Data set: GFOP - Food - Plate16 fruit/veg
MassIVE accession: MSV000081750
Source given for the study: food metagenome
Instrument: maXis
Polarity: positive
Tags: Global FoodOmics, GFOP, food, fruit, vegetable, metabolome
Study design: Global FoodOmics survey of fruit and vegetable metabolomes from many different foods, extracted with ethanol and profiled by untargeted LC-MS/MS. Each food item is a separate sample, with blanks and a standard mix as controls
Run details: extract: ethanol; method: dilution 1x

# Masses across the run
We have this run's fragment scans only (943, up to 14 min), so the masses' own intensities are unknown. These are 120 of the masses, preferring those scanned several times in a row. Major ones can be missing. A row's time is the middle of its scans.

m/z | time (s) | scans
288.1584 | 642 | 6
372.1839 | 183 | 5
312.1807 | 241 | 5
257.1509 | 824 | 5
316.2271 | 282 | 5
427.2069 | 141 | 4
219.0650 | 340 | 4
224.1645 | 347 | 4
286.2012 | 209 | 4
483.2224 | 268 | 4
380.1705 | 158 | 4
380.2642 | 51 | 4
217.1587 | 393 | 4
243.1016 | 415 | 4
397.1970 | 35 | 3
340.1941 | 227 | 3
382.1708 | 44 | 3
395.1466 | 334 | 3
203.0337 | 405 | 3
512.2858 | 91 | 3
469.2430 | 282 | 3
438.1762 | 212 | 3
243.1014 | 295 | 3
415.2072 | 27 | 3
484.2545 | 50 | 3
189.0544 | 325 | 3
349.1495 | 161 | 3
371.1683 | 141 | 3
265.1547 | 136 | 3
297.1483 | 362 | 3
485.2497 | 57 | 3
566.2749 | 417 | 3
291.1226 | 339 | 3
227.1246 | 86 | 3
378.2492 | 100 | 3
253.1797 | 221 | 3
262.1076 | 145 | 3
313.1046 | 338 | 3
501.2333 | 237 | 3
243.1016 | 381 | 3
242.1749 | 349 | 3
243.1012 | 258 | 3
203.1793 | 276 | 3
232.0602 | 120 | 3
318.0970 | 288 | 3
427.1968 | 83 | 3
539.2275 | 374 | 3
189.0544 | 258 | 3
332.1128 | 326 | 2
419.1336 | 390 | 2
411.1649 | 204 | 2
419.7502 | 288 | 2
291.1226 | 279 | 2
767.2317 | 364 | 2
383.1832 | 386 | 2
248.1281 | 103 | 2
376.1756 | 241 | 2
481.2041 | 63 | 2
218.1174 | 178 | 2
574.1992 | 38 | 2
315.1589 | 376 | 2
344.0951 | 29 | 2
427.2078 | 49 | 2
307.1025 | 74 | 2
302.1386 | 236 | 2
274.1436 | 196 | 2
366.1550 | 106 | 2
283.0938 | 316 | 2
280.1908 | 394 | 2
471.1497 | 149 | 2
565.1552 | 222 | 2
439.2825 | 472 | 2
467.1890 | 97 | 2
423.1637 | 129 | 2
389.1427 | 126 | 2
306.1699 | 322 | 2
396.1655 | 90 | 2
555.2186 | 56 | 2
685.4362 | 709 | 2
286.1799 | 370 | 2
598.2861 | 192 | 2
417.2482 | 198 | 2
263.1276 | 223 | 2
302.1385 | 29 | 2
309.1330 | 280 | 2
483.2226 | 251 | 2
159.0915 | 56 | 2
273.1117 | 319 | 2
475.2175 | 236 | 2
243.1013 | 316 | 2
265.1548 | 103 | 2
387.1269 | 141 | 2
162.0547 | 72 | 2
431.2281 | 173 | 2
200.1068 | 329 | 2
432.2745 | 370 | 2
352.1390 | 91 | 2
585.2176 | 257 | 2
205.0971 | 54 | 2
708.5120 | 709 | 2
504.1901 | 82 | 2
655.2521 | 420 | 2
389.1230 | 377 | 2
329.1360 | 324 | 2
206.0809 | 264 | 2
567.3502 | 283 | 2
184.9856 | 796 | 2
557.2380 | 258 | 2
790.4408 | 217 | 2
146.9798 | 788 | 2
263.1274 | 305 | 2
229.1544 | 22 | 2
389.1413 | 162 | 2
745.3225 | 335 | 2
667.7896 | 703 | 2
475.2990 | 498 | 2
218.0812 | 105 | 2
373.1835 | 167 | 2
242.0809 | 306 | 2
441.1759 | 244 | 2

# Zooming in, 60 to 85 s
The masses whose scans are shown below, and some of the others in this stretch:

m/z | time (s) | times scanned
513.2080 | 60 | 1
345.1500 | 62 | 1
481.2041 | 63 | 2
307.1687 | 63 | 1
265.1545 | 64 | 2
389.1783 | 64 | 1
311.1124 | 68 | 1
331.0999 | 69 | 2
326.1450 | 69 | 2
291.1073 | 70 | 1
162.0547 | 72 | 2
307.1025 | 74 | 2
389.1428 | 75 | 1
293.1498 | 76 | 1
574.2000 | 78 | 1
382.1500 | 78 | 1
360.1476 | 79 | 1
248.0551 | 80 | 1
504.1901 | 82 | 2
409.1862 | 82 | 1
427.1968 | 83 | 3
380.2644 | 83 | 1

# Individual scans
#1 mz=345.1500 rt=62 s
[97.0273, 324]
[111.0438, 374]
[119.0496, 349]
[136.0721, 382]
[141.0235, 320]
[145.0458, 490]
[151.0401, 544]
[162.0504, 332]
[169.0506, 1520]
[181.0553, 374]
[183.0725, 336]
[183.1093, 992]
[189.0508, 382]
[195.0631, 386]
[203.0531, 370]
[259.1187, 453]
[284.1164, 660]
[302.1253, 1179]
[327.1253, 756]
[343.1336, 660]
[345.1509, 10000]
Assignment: By mass alone: 169.0506 C9H5N4+, 111.0438 C6H7O2+. No confident formula. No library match.

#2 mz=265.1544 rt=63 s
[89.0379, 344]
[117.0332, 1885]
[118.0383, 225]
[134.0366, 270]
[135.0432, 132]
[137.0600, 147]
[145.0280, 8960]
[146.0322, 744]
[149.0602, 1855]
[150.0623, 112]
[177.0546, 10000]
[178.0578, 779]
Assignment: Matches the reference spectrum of Feruloylputrescine. Formula C14H20N2O3, ion [M+H]+, structure COc1cc(C=CC(=O)NCCCCN)ccc1O. (Phenylpropanoids and polyketides / Cinnamic acids and derivatives).
Peak assignments: 177.0546 C10H9O3+ feruloyl acylium; 149.0602 C9H9O2+; 145.0280 C9H5O2+; 135.0432 C8H7O2+; 117.0332 C8H5O+; 89.0379 C7H5+

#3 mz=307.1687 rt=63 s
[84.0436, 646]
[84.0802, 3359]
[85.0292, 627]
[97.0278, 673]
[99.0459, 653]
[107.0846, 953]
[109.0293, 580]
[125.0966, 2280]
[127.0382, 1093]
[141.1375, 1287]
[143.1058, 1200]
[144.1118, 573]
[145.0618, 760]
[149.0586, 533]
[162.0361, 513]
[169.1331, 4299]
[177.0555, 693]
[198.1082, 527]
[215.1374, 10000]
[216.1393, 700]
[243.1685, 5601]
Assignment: By mass alone: 169.1331 C9H17N2O+, 84.0802 C5H10N+. Commonly read as 84.0802 (lysine or pipecolate immonium), though other structures fit. No confident formula. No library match.

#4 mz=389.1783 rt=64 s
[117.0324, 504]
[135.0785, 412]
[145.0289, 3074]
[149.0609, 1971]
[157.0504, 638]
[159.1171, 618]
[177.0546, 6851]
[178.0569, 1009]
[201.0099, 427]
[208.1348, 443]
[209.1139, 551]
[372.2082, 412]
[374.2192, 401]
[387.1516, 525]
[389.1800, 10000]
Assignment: By mass alone: 159.1171 C12H15+, 157.0504 C8H5N4+. No confident formula. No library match.

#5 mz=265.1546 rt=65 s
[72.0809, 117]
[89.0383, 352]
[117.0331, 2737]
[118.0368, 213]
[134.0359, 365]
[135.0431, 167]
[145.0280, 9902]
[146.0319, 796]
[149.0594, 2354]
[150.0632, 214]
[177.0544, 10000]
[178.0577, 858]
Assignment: Putatively Feruloylputrescine (C14H20N2O3, [M+H]+): COc1cc(C=CC(=O)NCCCCN)ccc1O. Class: Cinnamic acids and derivatives.
Peak assignments: 177.0544 C10H9O3+ feruloyl acylium; 149.0594 C9H9O2+; 145.0280 C9H5O2+; 135.0431 C8H7O2+; 117.0331 C8H5O+; 89.0383 C7H5+; 72.0809 C4H10N+

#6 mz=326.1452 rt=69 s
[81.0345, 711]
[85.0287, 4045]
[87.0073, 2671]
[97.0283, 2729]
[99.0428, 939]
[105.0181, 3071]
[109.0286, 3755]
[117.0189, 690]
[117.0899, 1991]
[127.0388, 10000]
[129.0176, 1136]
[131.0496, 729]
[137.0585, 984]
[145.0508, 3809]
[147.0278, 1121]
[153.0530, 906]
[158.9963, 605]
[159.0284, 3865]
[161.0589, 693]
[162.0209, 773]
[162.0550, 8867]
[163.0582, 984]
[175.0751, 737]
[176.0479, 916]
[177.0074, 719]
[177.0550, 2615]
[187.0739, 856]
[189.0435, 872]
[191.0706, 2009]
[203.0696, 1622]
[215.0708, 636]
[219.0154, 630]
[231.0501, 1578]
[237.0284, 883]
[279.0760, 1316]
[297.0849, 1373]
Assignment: Ion formula probably C12H24NO9+. The call may need more than this one scan.
Peak assignments: 231.0501 C9H11O7+; 191.0706 C11H11O3+; 177.0550 C10H9O3+; 175.0751 C11H11O2+; 162.0550 C9H8NO2+; 161.0589 C10H9O2+; 159.0284 C6H7O5+; 147.0278 C5H7O5+; 131.0496 C9H7O+; 129.0176 C5H5O4+; 127.0388 C6H7O3+; 117.0899 C6H13O2+; 117.0189 C4H5O4+; 109.0286 C6H5O2+; 105.0181 C3H5O4+; 97.0283 C5H5O2+; 87.0073 C3H3O3+; 85.0287 C4H5O2+

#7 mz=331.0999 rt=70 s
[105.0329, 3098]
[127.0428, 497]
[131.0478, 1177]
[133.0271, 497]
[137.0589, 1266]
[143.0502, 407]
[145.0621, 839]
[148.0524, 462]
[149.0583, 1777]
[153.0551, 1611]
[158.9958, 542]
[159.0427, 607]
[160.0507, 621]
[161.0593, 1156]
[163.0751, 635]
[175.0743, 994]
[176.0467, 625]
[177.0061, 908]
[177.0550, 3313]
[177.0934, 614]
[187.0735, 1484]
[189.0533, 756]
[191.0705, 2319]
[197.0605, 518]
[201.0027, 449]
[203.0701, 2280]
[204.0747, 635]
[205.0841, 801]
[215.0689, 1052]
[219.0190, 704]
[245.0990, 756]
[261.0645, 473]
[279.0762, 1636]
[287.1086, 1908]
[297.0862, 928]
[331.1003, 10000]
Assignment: Precursor loses CO2 to 287.1086, C3H2O3 to 245.0990. By mass alone: 105.0329 C7H5O+. Commonly read as 105.0329 (benzoyl), though other structures fit. No confident formula. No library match.

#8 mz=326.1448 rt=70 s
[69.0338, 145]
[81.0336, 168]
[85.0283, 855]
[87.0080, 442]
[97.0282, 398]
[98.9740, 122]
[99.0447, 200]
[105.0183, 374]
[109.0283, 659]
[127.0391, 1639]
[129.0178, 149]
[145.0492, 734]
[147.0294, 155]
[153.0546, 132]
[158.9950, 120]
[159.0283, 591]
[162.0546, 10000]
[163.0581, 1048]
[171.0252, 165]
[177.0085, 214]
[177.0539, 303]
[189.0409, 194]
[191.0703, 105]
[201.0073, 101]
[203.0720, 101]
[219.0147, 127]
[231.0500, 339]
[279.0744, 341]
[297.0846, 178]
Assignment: Ion formula probably C12H24NO9+. The call may need more than this one scan.
Peak assignments: 162.0546 C9H8NO2+; 159.0283 C6H7O5+; 145.0492 C6H9O4+; 127.0391 C6H7O3+; 109.0283 C6H5O2+; 87.0080 C3H3O3+; 85.0283 C4H5O2+

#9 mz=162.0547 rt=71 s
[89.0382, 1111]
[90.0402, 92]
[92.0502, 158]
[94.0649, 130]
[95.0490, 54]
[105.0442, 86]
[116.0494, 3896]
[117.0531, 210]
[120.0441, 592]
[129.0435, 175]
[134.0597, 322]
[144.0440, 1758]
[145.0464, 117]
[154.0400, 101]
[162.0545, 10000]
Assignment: Composition C9H8NO2+; not identified further. Class: Quinolines and derivatives.
Peak assignments: 162.0545 C9H8NO2+ (precursor); 144.0440 C9H6NO+ loss of H2O; 134.0597 C8H8NO+ loss of CO; 120.0441 C7H6NO+ loss of C2H2O; 116.0494 C8H6N+ loss of CH2O2; 92.0502 C6H6N+ loss of C3H2O2; 89.0382 C7H5+ loss of C2H3NO2

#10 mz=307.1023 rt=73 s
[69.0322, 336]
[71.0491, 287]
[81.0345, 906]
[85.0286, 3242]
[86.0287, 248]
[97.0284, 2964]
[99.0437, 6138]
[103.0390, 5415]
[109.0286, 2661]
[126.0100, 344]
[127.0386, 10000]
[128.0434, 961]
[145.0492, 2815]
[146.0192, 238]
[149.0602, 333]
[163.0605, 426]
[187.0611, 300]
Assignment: Composition C12H19O9+; not identified further.
Peak assignments: 163.0605 C6H11O5+; 145.0492 C6H9O4+; 127.0386 C6H7O3+; 109.0286 C6H5O2+; 103.0390 C4H7O3+; 99.0437 C5H7O2+; 97.0284 C5H5O2+; 85.0286 C4H5O2+

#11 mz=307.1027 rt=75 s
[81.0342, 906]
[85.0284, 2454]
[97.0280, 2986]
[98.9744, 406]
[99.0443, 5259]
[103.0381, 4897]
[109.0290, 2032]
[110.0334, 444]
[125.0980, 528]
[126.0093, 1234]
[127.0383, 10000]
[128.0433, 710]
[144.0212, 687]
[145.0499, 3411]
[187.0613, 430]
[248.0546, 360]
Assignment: Composition C12H19O9+; not identified further.
Peak assignments: 145.0499 C6H9O4+; 127.0383 C6H7O3+; 109.0290 C6H5O2+; 103.0381 C4H7O3+; 99.0443 C5H7O2+; 97.0280 C5H5O2+; 85.0284 C4H5O2+; 81.0342 C5H5O+

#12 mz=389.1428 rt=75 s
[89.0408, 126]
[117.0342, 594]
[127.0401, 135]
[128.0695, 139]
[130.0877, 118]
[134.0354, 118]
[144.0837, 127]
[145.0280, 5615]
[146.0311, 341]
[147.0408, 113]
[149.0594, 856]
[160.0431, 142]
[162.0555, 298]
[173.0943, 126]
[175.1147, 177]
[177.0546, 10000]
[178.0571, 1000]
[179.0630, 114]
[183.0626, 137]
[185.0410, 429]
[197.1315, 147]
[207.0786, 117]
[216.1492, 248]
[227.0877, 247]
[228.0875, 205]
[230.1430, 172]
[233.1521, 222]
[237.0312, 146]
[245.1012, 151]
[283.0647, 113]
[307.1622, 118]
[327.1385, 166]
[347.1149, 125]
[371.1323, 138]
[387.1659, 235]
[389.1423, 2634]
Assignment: Ion C15H26NaO10+, likely [M+Na]+ of C15H26O10; structure open.
Peak assignments: 389.1423 C15H26NaO10+ (precursor); 185.0410 C6H10NaO5+; 177.0546 C10H9O3+; 149.0594 C9H9O2+; 145.0280 C9H5O2+; 117.0342 C8H5O+

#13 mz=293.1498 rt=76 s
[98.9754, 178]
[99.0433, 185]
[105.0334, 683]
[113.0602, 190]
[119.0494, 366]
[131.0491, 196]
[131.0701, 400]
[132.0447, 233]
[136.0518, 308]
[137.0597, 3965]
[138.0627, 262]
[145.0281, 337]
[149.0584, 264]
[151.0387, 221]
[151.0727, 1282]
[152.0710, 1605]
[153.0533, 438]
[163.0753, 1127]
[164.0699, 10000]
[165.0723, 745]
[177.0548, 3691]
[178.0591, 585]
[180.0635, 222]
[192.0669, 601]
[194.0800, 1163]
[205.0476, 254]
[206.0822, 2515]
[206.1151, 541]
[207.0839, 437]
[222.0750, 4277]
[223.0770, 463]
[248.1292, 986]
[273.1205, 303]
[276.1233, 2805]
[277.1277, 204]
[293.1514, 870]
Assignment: Ion formula probably C15H21N2O4+.
Peak assignments: 293.1514 C15H21N2O4+ (precursor); 276.1233 C15H18NO4+ loss of NH3; 222.0750 C11H12NO4+ loss of C4H9N; 194.0800 C10H12NO3+ loss of C5H9NO; 177.0548 C10H9O3+; 164.0699 C9H10NO2+; 163.0753 C10H11O2+; 152.0710 C8H10NO2+; 137.0597 C8H9O2+; 105.0334 C7H5O+

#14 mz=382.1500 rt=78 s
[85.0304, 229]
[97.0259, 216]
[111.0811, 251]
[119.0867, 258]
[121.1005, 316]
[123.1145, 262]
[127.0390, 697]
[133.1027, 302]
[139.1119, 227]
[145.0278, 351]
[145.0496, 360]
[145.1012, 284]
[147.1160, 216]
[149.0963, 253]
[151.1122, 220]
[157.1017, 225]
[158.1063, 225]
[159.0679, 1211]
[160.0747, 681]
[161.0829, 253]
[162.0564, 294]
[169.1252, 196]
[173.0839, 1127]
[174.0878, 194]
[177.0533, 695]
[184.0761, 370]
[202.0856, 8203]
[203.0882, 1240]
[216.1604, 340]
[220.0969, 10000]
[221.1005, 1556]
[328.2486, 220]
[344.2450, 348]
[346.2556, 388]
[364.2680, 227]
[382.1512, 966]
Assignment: Precursor loses C6H10O5 to 220.0969, C6H12O6 to 202.0856. By mass alone: 127.0390 C6H7O3+. No confident formula. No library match.

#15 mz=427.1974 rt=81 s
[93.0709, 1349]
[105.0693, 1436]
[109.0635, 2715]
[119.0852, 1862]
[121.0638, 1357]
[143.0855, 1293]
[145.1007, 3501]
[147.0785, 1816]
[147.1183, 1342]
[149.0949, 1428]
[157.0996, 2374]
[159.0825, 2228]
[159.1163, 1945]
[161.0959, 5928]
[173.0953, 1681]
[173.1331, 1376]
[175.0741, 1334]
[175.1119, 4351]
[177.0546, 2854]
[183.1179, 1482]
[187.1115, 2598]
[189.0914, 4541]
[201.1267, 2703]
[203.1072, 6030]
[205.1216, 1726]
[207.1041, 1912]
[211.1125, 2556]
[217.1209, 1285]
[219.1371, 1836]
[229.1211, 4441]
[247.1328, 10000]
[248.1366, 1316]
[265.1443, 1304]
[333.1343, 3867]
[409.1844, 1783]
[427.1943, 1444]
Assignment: Precursor loses C6H10O5 to 265.1443, C6H12O6 to 247.1328. By mass alone: 159.1163 C12H15+, 145.1007 C11H13+, 143.0855 C11H11+, 119.0852 C9H11+, 105.0693 C8H9+. No confident formula. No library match.

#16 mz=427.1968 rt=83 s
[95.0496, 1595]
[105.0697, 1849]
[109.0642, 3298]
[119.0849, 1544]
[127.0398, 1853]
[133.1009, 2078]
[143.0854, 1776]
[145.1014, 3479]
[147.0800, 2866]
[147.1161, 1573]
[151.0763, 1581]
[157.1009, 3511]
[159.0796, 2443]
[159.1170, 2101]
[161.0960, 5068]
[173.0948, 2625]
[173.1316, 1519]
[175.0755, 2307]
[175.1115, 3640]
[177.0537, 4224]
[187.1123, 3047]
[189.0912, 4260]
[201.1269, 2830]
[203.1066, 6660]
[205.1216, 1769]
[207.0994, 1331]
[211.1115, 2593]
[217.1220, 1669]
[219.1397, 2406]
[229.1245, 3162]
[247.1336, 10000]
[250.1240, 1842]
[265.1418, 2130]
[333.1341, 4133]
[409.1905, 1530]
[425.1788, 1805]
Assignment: Precursor loses C6H12O6 to 247.1336. By mass alone: 173.1316 C13H17+, 159.1170 C12H15+, 157.1009 C12H13+, 147.1161 C11H15+, 145.1014 C11H13+, 143.0854 C11H11+, 133.1009 C10H13+, 119.0849 C9H11+, 109.0642 C7H9O+, 105.0697 C8H9+, 95.0496 C6H7O+. No confident formula. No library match.

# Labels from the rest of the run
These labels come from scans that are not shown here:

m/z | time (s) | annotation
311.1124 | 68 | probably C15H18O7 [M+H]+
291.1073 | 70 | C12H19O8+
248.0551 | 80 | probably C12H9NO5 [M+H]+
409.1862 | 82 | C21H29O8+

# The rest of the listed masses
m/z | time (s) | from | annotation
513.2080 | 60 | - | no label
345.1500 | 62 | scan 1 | no label
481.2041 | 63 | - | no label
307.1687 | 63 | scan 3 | no label
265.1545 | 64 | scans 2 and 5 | putatively Feruloylputrescine, C14H20N2O3 [M+H]+
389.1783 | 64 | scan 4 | no label
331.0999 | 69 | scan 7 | no label
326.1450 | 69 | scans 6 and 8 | tentatively C12H24NO9+
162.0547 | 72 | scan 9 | C9H8NO2+
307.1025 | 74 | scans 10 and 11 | C12H19O9+
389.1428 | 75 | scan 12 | probably C15H26O10 [M+Na]+
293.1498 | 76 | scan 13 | tentatively C15H21N2O4+
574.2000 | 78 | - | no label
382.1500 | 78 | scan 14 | no label
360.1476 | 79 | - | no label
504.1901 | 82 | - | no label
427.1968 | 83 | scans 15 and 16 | no label
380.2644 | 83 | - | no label